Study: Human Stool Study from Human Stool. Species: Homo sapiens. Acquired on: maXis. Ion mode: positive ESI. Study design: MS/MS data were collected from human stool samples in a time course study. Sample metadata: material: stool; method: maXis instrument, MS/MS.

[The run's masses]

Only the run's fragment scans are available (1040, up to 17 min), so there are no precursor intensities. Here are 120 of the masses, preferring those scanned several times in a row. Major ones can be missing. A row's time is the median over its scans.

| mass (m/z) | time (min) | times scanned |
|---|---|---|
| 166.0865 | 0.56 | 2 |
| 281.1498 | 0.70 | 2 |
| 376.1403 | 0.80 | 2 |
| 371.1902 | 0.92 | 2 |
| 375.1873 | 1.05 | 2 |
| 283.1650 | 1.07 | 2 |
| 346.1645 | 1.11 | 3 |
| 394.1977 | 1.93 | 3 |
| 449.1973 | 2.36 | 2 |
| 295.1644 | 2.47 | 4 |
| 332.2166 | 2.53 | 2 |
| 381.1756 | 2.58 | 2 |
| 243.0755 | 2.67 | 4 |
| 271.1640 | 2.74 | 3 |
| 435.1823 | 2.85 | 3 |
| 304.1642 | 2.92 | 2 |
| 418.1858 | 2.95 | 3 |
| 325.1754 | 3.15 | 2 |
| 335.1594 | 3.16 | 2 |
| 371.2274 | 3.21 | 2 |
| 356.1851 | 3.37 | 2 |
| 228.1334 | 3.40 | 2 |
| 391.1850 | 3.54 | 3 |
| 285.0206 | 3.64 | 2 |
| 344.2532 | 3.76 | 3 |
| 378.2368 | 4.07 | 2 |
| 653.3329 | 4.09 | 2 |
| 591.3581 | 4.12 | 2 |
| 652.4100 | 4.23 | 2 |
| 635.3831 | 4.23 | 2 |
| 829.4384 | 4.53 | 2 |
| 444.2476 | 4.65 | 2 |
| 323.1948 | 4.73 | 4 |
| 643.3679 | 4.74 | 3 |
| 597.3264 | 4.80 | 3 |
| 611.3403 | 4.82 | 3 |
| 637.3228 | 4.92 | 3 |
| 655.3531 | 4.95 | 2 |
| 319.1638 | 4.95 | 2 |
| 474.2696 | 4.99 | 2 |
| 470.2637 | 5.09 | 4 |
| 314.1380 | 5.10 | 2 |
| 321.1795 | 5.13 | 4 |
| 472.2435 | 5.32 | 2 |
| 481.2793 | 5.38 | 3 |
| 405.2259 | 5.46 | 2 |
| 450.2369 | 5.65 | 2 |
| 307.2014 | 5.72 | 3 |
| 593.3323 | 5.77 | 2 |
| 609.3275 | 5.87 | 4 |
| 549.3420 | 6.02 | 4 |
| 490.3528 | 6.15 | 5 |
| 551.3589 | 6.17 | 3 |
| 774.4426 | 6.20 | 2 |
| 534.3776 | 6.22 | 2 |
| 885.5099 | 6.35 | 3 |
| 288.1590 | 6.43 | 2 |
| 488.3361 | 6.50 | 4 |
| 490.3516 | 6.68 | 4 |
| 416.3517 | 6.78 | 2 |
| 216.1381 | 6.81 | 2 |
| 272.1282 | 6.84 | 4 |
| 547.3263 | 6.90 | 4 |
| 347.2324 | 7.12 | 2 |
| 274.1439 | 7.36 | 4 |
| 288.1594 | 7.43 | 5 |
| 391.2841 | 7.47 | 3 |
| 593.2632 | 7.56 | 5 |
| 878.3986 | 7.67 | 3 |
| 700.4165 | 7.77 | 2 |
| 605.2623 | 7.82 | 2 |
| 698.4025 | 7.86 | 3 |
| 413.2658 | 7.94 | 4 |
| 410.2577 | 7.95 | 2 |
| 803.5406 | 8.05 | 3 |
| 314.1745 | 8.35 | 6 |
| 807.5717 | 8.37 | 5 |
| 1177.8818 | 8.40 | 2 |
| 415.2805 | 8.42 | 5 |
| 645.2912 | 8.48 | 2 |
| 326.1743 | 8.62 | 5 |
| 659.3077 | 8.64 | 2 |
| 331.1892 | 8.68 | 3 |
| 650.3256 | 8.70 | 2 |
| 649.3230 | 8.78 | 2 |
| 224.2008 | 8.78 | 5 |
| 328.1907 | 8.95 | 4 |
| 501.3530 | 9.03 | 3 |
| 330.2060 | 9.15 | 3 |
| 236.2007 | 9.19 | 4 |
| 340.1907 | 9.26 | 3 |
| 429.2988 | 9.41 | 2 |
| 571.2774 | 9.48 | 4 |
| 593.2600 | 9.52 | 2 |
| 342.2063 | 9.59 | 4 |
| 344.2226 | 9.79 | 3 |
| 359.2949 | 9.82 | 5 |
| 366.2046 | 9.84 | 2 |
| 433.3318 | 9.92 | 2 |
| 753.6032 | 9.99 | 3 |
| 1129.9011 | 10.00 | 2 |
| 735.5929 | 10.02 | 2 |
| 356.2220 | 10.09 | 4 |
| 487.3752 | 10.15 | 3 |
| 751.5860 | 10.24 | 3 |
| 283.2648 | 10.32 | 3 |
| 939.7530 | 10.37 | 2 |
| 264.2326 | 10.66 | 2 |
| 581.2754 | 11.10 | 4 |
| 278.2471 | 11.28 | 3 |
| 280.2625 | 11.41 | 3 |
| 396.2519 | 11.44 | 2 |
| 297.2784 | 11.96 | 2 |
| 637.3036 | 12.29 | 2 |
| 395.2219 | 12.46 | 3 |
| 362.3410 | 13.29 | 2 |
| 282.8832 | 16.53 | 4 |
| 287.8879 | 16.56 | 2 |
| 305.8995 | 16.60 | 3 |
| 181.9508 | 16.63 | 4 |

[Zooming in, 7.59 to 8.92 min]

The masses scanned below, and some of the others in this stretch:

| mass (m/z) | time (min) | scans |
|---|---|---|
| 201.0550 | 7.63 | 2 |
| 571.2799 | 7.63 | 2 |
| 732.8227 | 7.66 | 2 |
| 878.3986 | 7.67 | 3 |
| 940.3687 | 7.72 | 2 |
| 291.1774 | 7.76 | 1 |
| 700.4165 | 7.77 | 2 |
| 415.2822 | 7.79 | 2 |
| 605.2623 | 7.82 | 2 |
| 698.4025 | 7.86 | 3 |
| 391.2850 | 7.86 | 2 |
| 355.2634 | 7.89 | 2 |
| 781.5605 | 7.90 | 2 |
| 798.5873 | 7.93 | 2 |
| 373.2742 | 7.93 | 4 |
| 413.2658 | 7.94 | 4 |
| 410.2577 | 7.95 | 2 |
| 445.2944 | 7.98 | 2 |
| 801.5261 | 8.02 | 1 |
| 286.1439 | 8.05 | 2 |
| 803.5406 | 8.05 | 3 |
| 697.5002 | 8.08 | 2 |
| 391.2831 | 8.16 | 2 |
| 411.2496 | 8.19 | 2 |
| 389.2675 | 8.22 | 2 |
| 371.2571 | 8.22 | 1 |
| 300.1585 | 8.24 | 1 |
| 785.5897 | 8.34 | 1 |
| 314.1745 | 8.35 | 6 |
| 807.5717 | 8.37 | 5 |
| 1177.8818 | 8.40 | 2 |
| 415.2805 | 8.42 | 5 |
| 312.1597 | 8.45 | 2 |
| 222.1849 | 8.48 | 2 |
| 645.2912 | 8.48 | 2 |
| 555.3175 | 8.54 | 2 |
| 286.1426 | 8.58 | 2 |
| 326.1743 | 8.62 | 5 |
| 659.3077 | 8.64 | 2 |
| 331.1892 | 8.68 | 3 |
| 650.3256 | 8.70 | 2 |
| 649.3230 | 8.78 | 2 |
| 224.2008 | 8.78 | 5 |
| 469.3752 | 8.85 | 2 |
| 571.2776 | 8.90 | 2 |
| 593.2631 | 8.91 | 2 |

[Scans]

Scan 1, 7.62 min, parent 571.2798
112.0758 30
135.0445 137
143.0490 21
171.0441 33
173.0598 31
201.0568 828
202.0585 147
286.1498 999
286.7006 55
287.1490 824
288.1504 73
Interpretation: Tentatively Piperine, O=C(C=CC=Cc1ccc2c(c1)OCO2)N1CCCCC1 or a related isomer (C17H19NO3, [2M+H]+). This ion alone may not settle the call.
Fragment ions:
- 135.0445 C8H7O2+
- 286.1498 C13H22N2O5+•
- 287.1490 C14H23O6+

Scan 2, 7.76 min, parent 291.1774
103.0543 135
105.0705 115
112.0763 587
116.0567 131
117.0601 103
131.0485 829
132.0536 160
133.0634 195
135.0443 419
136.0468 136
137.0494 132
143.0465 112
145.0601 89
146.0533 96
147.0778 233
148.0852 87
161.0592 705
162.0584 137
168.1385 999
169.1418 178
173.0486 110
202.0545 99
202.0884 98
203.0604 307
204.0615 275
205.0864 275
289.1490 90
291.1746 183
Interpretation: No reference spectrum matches. No formula scored well. Low-mass fragments fit 105.0705 C8H9+, 103.0543 C8H7+.

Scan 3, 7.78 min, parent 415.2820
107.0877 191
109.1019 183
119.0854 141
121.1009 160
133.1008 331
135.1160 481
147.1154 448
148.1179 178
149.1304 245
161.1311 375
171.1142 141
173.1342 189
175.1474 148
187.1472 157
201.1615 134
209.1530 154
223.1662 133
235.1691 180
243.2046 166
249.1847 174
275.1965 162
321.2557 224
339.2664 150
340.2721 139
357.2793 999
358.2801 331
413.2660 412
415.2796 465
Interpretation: Composition C24H40NaO4+; not identified further.
Fragment ions:
- 109.1019 C8H13+
- 119.0854 C9H11+
- 121.1009 C9H13+
- 133.1008 C10H13+
- 135.1160 C10H15+
- 161.1311 C12H17+
- 175.1474 C13H19+
- 187.1472 C14H19+
- 209.1530 C13H21O2+
- 223.1662 C12H24NaO2+
- 235.1691 C15H23O2+
- 249.1847 C16H25O2+
- 275.1965 C16H28NaO2+
- 340.2721 C22H37NaO+•
- 357.2793 C24H37O2+
- 415.2796 C24H40NaO4+ precursor

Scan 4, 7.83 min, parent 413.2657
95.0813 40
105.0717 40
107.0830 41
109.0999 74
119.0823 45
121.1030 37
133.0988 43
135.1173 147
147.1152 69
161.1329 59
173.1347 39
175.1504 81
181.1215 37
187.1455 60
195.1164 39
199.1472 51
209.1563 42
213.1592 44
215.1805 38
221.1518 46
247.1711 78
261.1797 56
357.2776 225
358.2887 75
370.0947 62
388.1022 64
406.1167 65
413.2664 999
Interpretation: Likely formula C24H38O4 ([M+Na]+, ion C24H38NaO4+). Likely class: Steroids and steroid derivatives.
Structure candidates for C24H38O4 [M+Na]+, most likely first:
- 0.45 Apocholic acid, CC(CCC(=O)O)C1CCC2=C3CCC4CC(O)CCC4(C)C3CC(O)C21C
- 0.06 3a,7k-chenodeoxy-cholic-acid, CC(CCC(=O)O)C1CCC2C3C(=O)CC4CC(O)CCC4(C)C3CCC12C
- 0.05 CC(CCC(=O)O)C1CCC2C3CC(=O)C4CC(O)CCC4(C)C3CCC12C
- 0.04 3beta-Hydroxy-11-oxo-5beta-cholan-24-oic Acid, CC(CCC(=O)O)C1CCC2C3CCC4CC(O)CCC4(C)C3C(=O)CC12C
- 0.40 something else
Fragment ions:
- 109.0999 C8H13+
- 135.1173 C10H15+
- 161.1329 C12H17+
- 181.1215 C11H17O2+
- 195.1164 C15H15+
- 199.1472 C15H19+
- 215.1805 C16H23+
- 413.2664 C24H38NaO4+ precursor

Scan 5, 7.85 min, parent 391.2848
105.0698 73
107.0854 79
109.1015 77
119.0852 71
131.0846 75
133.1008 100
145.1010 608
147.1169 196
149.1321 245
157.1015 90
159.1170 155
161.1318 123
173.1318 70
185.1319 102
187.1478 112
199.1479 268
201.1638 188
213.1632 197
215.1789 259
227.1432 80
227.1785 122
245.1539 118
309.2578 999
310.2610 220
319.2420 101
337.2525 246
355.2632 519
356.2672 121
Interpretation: Comes out with scan 4, and together they fit one molecule, C24H38O4, as [M+Na]+ there and [M+H]+ here. Neutral formula C24H38O4 ([M+H]+); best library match 12-Ketolithocholic acid, SMILES C1CC(O)CC2CCC3C(CC(=O)C4(C)C(C(C)CCC(=O)O)CCC34)C12C.
Fragment ions:
- 105.0698 C8H9+
- 107.0854 C8H11+
- 109.1015 C8H13+
- 119.0852 C9H11+
- 131.0846 C10H11+
- 133.1008 C10H13+
- 145.1010 C11H13+
- 147.1169 C11H15+
- 149.1321 C11H17+
- 157.1015 C12H13+
- 159.1170 C12H15+
- 161.1318 C12H17+
- 173.1318 C13H17+
- 185.1319 C14H17+
- 187.1478 C14H19+
- 199.1479 C15H19+
- 201.1638 C15H21+
- 213.1632 C16H21+
- 215.1789 C16H23+
- 227.1785 C17H23+
- 245.1539 C16H21O2+
- 309.2578 C23H33+
- 319.2420 C24H31+
- 337.2525 C24H33O+
- 355.2632 C24H35O2+

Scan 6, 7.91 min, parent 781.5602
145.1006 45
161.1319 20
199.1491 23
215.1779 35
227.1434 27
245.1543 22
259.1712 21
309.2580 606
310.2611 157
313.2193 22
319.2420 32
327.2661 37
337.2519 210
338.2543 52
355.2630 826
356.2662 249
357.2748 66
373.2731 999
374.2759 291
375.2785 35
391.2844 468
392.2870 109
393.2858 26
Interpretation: Comes out with scan 5, and together they fit one molecule, C24H38O4, as [M+H]+ there and [2M+H]+ here. So this ion is probably C48H77O8+.
Fragment ions:
- 145.1006 C11H13+
- 309.2580 C23H33+
- 337.2519 C24H33O+
- 355.2630 C24H35O2+
- 373.2731 C24H37O3+
- 391.2844 C24H39O4+

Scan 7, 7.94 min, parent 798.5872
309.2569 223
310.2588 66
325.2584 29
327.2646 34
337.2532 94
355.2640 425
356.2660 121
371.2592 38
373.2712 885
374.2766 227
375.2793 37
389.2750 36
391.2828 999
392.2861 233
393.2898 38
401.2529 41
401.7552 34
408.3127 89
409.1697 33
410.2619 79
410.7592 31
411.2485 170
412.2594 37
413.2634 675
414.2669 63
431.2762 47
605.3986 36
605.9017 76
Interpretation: Elutes with scan 5, and the two masses fit one molecule, C24H38O4, as [M+H]+ there and [2M+NH4]+ here. Tentatively 12-Ketolithocholic acid, CC(CCC(=O)O)C1CCC2C3CCC4CC(O)CCC4(C)C3CC(=O)C12C or a related isomer (C24H38O4, [2M+NH4]+). This ion alone may not settle the call.
Fragment ions:
- 309.2569 C23H33+
- 337.2532 C24H33O+
- 355.2640 C24H35O2+
- 373.2712 C24H37O3+
- 391.2828 C24H39O4+
- 401.2529 C21H37O7+
- 408.3127 C24H42NO4+
- 431.2762 C26H39O5+

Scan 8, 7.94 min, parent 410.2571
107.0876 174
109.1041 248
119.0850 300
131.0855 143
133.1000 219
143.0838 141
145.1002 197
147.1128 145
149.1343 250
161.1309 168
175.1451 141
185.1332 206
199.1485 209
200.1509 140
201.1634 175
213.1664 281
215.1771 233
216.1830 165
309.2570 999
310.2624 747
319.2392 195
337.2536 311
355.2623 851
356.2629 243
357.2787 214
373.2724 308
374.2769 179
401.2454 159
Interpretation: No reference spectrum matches. No formula scored well. Low-mass fragments fit 131.0855 C10H11+, 119.0850 C9H11+.

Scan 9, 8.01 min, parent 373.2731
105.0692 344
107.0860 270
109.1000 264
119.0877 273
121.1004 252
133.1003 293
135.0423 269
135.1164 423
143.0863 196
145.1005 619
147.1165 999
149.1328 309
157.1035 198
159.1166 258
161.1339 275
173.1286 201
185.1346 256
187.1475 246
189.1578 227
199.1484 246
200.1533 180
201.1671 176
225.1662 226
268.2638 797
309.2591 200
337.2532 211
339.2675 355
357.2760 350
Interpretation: Comes out with scan 5, and the two masses fit one molecule, C24H38O4, as [M+H]+ there and [M+H-H2O]+ here. That would make the ion C24H37O3+.
Structure candidates, most likely first:
- 0.25 12-Ketolithocholic acid, CC(CCC(=O)O)C1CCC2C3CCC4CC(O)CCC4(C)C3CC(=O)C12C as [M+H-H2O]+
- 0.16 CC(C=CC(=O)O)C1CCC2C3CCC4CCCCC4(C)C3CC(=O)C12C as [M+H]+
- 0.06 7beta-Hydroxy-12-oxo-5beta-cholan-24-oic Acid, CC(CCC(=O)O)C1CCC2C3C(O)CC4CCCCC4(C)C3CC(=O)C12C as [M+H-H2O]+
- 0.03 3a,7k-chenodeoxy-cholic-acid, CC(CCC(=O)O)C1CCC2C3C(=O)CC4CC(O)CCC4(C)C3CCC12C as [M+H-H2O]+
- 0.50 something else
Fragment ions:
- 105.0692 C8H9+
- 107.0860 C8H11+
- 109.1000 C8H13+
- 121.1004 C9H13+
- 133.1003 C10H13+
- 135.1164 C10H15+
- 143.0863 C11H11+
- 145.1005 C11H13+
- 147.1165 C11H15+
- 149.1328 C11H17+
- 159.1166 C12H15+
- 187.1475 C14H19+
- 199.1484 C15H19+
- 309.2591 C23H33+
- 337.2532 C24H33O+

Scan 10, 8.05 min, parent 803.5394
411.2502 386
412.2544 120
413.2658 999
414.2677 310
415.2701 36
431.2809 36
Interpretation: Composition C48H76NaO8+; not identified further. Likely class: Steroids and steroid derivatives.

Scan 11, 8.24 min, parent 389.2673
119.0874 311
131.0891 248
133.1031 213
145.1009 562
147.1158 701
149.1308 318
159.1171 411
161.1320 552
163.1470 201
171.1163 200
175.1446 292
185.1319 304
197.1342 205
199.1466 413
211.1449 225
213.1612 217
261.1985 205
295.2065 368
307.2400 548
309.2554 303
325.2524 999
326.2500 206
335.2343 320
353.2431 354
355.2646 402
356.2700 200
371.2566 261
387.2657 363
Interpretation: Tentatively 3,12-Diketocholanic acid, CC(CCC(=O)O)C1CCC2C3CCC4CC(=O)CCC4(C)C3CC(=O)C12C (C24H36O4, [M+H]+).
Structure candidates for C24H36O4 [M+H]+, most likely first:
- 0.64 3,12-Diketocholanic acid, CC(CCC(=O)O)C1CCC2C3CCC4CC(=O)CCC4(C)C3CC(=O)C12C
- 0.05 3,6-Diketocholanic acid, CC(CCC(=O)O)C1CCC2C3CC(=O)C4CC(=O)CCC4(C)C3CCC12C
- 0.03 3,7-Diketocholanic acid, CC(CCC(=O)O)C1CCC2C3C(=O)CC4CC(=O)CCC4(C)C3CCC12C
- 0.28 something else
Fragment ions:
- 145.1009 C11H13+
- 147.1158 C11H15+
- 159.1171 C12H15+
- 161.1320 C12H17+
- 163.1470 C12H19+
- 171.1163 C13H15+
- 185.1319 C14H17+
- 199.1466 C15H19+
- 295.2065 C21H27O+
- 307.2400 C23H31+
- 309.2554 C23H33+
- 325.2524 C23H33O+
- 335.2343 C24H31O+
- 371.2566 C24H35O3+

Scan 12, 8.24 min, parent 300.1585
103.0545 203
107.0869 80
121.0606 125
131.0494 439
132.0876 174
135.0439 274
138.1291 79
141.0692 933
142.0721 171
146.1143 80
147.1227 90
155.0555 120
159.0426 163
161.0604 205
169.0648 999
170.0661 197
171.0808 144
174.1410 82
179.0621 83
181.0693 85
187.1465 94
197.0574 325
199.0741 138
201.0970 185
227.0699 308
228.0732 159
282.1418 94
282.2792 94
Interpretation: Composition C18H22NO3+; not identified further. Likely class: Benzodioxoles.
Fragment ions:
- 103.0545 C8H7+
- 131.0494 C9H7O+
- 135.0439 C8H7O2+
- 141.0692 C11H9+
- 159.0426 C10H7O2+
- 161.0604 C10H9O2+
- 169.0648 C12H9O+
- 171.0808 C12H11O+
- 187.1465 C14H19+
- 199.0741 C13H11O2+
- 227.0699 C14H11O3+

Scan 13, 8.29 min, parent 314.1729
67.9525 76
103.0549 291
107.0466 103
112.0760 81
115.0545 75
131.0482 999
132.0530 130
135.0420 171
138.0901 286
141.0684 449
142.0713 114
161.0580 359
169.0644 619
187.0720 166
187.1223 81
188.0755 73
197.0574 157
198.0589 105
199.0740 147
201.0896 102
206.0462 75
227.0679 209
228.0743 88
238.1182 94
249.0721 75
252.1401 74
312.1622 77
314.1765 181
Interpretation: Composition C19H24NO3+; not identified further. Likely class: Benzodioxoles.
Fragment ions:
- 103.0549 C8H7+
- 112.0760 C6H10NO+
- 115.0545 C9H7+
- 131.0482 C9H7O+
- 138.0901 C8H12NO+
- 141.0684 C11H9+
- 169.0644 C12H9O+
- 199.0740 C13H11O2+
- 201.0896 C13H13O2+
- 314.1765 C19H24NO3+ precursor

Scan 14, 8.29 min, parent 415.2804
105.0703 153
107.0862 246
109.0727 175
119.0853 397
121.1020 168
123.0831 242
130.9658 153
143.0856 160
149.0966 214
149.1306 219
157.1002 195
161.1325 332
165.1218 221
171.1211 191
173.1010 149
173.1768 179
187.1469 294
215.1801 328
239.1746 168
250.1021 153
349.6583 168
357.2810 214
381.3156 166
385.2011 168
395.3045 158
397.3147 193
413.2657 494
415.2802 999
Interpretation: Best ion formula, uncertain: C24H40NaO4+.

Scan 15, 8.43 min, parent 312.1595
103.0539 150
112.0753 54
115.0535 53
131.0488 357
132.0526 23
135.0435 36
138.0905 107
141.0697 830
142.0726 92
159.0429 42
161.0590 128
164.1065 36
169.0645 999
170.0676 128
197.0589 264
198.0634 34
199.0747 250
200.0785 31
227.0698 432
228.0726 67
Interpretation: [M+H]+ of C19H21NO3, probably Piperettine, O=C(C=CC=CC=Cc1ccc2c(c1)OCO2)N1CCCCC1. Likely class: Benzodioxoles.
Structure candidates for C19H21NO3 [M+H]+, most likely first:
- 0.71 Piperettine, O=C(C=CC=CC=Cc1ccc2c(c1)OCO2)N1CCCCC1
- 0.29 something else
Fragment ions:
- 103.0539 C8H7+
- 112.0753 C6H10NO+ (*C(=O)N1CCCCC1)
- 115.0535 C9H7+
- 131.0488 C9H7O+
- 138.0905 C8H12NO+ (*C=CC(=O)N1CCCCC1)
- 141.0697 C11H9+
- 159.0429 C10H7O2+
- 161.0590 C10H9O2+
- 169.0645 C12H9O+
- 197.0589 C13H9O2+
- 199.0747 C13H11O2+ (*C=CC=CC=Cc1ccc2c(c1)OCO2)
- 227.0698 C14H11O3+ (*C(=O)C=CC=CC=Cc1ccc2c(c1)OCO2)

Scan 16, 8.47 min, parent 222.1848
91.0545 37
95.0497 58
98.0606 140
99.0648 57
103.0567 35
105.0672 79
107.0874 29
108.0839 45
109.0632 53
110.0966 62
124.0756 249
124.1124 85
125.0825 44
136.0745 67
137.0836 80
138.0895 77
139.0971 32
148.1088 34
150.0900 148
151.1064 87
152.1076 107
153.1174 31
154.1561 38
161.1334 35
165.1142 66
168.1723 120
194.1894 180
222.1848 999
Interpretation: Likely the lipid FA 10:2 amide of pyrrolidine (C14H23NO, [M+H]+).
Fragment ions:
- 91.0545 C7H7+
- 95.0497 C6H7O+
- 98.0606 C5H8NO+
- 110.0966 C7H12N+
- 124.0756 C7H10NO+
- 124.1124 C8H14N+
- 136.0745 C8H10NO+
- 137.0836 C8H11NO+•
- 150.0900 C9H12NO+
- 152.1076 C9H14NO+
- 161.1334 C12H17+
- 165.1142 C10H15NO+•
- 194.1894 C13H24N+
- 222.1848 C14H24NO+ precursor

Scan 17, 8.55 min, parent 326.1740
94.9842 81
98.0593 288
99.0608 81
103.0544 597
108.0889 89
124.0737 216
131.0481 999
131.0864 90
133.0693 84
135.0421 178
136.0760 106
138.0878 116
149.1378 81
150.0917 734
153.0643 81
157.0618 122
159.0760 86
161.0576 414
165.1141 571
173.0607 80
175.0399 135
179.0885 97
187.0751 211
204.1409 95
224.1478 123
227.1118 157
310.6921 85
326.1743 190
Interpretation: Tentatively CCOC(CNC(=O)C=Cc1ccccc1)c1ccc(OC)cc1 (C20H23NO3, [M+H]+).
Structure candidates for C20H23NO3 [M+H]+, most likely first:
- 0.54 CCOC(CNC(=O)C=Cc1ccccc1)c1ccc(OC)cc1
- 0.46 something else
Fragment ions:
- 98.0593 C5H8NO+
- 103.0544 C8H7+
- 131.0481 C9H7O+
- 131.0864 C10H11+
- 136.0760 C8H10NO+
- 150.0917 C9H12NO+
- 165.1141 C10H15NO+•
- 173.0607 C11H9O2+
- 175.0399 C10H7O3+
- 187.0751 C12H11O2+
- 326.1743 C20H24NO3+ precursor

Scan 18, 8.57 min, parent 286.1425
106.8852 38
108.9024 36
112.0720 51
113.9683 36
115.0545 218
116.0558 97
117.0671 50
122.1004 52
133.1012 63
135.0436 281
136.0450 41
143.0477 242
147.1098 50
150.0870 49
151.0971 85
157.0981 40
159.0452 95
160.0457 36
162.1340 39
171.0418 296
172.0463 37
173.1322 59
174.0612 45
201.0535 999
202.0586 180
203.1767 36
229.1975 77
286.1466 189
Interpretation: Composition C17H20NO3+; not identified further. A better scan would help confirm this.
Fragment ions:
- 115.0545 C9H7+
- 133.1012 C10H13+
- 135.0436 C8H7O2+
- 143.0477 C10H7O+
- 173.1322 C13H17+
- 201.0535 C12H9O3+
- 286.1466 C17H20NO3+ precursor

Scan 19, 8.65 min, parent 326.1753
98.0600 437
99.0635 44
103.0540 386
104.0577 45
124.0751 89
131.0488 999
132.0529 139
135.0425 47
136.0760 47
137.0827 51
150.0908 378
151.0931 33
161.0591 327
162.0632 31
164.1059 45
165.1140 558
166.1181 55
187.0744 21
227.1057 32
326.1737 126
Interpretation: Tentatively O=C(C=CC=CCCC=Cc1ccc2c(c1)OCO2)N1CCCC1 (C20H23NO3, [M+H]+).
Structure candidates for C20H23NO3 [M+H]+, most likely first:
- 0.70 O=C(C=CC=CCCC=Cc1ccc2c(c1)OCO2)N1CCCC1
- 0.30 something else
Fragment ions:
- 98.0600 C5H8NO+
- 103.0540 C8H7+
- 124.0751 C7H10NO+
- 131.0488 C9H7O+
- 136.0760 C8H10NO+
- 150.0908 C9H12NO+
- 161.0591 C10H9O2+
- 164.1059 C10H14NO+
- 165.1140 C10H15NO+•
- 326.1737 C20H24NO3+ precursor

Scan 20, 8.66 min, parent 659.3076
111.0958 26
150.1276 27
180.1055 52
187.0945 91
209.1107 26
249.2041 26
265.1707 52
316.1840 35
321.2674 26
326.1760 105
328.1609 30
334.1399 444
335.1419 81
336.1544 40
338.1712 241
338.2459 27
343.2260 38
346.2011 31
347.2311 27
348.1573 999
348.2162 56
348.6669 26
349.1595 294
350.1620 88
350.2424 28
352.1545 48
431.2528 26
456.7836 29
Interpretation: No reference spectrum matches. Tentative formulas, best first: C37H47N4O3S2+ 0.18.

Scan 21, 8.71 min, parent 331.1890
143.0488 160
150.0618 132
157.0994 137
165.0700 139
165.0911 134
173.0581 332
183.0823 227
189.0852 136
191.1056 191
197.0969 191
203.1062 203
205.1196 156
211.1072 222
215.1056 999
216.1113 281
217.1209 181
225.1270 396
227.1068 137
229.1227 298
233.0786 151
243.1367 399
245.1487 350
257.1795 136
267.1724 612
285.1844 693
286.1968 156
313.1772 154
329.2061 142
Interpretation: Level 3: C20H26O4 | [M+H]+ | carnosol or isomer | CC(C)c1cc2c(c(O)c1O)C13CCCC(C)(C)C1CC2OC3=O.
Fragment ions:
- 165.0911 C10H13O2+
- 173.0581 C11H9O2+
- 191.1056 C12H15O2+
- 197.0969 C14H13O+
- 203.1062 C13H15O2+
- 215.1056 C14H15O2+
- 217.1209 C14H17O2+
- 225.1270 C16H17O+
- 227.1068 C15H15O2+
- 229.1227 C15H17O2+
- 243.1367 C16H19O2+
- 267.1724 C19H23O+
- 285.1844 C19H25O2+
- 313.1772 C20H25O3+

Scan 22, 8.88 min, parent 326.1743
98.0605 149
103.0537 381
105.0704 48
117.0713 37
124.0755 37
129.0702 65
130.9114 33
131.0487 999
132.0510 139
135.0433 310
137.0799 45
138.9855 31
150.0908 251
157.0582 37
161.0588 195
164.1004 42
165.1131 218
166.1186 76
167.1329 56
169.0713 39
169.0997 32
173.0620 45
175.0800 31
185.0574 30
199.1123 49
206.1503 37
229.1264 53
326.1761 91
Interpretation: Tentatively O=C(C=CC=CCCC=Cc1ccc2c(c1)OCO2)N1CCCC1 (C20H23NO3, [M+H]+). Likely class: Benzodioxoles.
Structure candidates for C20H23NO3 [M+H]+, most likely first:
- 0.64 O=C(C=CC=CCCC=Cc1ccc2c(c1)OCO2)N1CCCC1
- 0.36 something else
Fragment ions:
- 98.0605 C5H8NO+
- 103.0537 C8H7+
- 105.0704 C8H9+
- 129.0702 C10H9+
- 131.0487 C9H7O+
- 135.0433 C8H7O2+
- 150.0908 C9H12NO+
- 161.0588 C10H9O2+
- 199.1123 C14H15O+
- 326.1761 C20H24NO3+ precursor

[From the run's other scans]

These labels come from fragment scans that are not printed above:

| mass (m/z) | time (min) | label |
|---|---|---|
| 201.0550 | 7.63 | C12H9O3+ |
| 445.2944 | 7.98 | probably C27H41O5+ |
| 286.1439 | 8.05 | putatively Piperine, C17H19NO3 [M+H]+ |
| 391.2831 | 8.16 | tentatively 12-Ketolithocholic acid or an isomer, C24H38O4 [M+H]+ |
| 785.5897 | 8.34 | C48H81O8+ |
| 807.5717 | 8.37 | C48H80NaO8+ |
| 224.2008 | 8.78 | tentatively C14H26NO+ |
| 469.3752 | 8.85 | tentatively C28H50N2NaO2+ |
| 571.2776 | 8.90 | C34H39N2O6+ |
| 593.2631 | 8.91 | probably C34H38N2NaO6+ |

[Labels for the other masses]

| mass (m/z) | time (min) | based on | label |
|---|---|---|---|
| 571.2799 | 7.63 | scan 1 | tentatively Piperine or an isomer, C17H19NO3 [2M+H]+ |
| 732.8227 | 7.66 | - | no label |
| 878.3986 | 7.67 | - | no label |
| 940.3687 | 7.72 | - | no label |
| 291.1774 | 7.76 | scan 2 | no label |
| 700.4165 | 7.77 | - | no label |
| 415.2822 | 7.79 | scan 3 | C24H40NaO4+ |
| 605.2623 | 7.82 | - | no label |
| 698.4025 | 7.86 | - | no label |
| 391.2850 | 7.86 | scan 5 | putatively 12-Ketolithocholic acid, C24H38O4 [M+H]+ |
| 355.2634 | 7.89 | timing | probably [M+H-2H2O]+ of the molecule that gives 391.2850 (putatively 12-Ketolithocholic acid) |
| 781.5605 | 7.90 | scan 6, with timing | probably [2M+H]+ of the molecule that gives 391.2850 (putatively 12-Ketolithocholic acid) |
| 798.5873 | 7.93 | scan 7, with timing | probably [2M+NH4]+ of the molecule that gives 391.2850 (putatively 12-Ketolithocholic acid) |
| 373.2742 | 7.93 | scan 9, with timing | probably [M+H-H2O]+ of the molecule that gives 391.2850 (putatively 12-Ketolithocholic acid) |
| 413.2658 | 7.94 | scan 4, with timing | probably [M+Na]+ of the molecule that gives 391.2850 (putatively 12-Ketolithocholic acid) |
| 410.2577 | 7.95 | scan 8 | no label |
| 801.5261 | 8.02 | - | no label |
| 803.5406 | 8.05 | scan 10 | C48H76NaO8+ |
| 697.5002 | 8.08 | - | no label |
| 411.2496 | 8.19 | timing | probably [M+Na]+ of the molecule that gives 389.2675 (tentatively 3,12-Diketocholanic acid) |
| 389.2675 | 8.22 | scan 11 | tentatively 3,12-Diketocholanic acid, C24H36O4 [M+H]+ |
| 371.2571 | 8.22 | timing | probably [M+H-H2O]+ of the molecule that gives 389.2675 (tentatively 3,12-Diketocholanic acid) |
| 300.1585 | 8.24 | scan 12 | C18H22NO3+ |
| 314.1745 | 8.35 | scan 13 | C19H24NO3+ |
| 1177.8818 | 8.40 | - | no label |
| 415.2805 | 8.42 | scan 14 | tentatively C24H40NaO4+ |
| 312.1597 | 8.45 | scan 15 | likely Piperettine, C19H21NO3 [M+H]+ |
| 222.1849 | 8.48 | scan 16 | likely FA 10:2 amide of pyrrolidine, C14H23NO [M+H]+ |
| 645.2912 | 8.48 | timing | probably [2M+Na]+ of the molecule that gives 312.1597 (likely Piperettine) |
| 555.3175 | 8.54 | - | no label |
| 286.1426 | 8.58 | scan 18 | probably C17H20NO3+ |
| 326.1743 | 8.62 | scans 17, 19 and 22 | tentatively CCOC(CNC(=O)C=Cc1ccccc1)c1ccc(OC)cc1, C20H23NO3 [M+H]+ |
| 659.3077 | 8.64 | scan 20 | no label |
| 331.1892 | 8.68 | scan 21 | tentatively carnosol or an isomer, C20H26O4 [M+H]+ |
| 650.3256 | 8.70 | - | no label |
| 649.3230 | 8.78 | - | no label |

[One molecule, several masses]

- At 7.86 min, 6 masses probably come from one molecule, putatively 12-Ketolithocholic acid (C24H38O4): 391.2850 [M+H]+, 413.2658 [M+Na]+, 373.2742 [M+H-H2O]+, 355.2634 [M+H-2H2O]+, 781.5605 [2M+H]+ and 798.5873 [2M+NH4]+.
- At 8.22 min, 3 masses probably come from one molecule, tentatively 3,12-Diketocholanic acid (C24H36O4): 389.2675 [M+H]+, 411.2496 [M+Na]+ and 371.2571 [M+H-H2O]+.
- At 8.45 min, 2 masses probably come from one molecule, likely Piperettine (C19H21NO3): 312.1597 [M+H]+ and 645.2912 [2M+Na]+.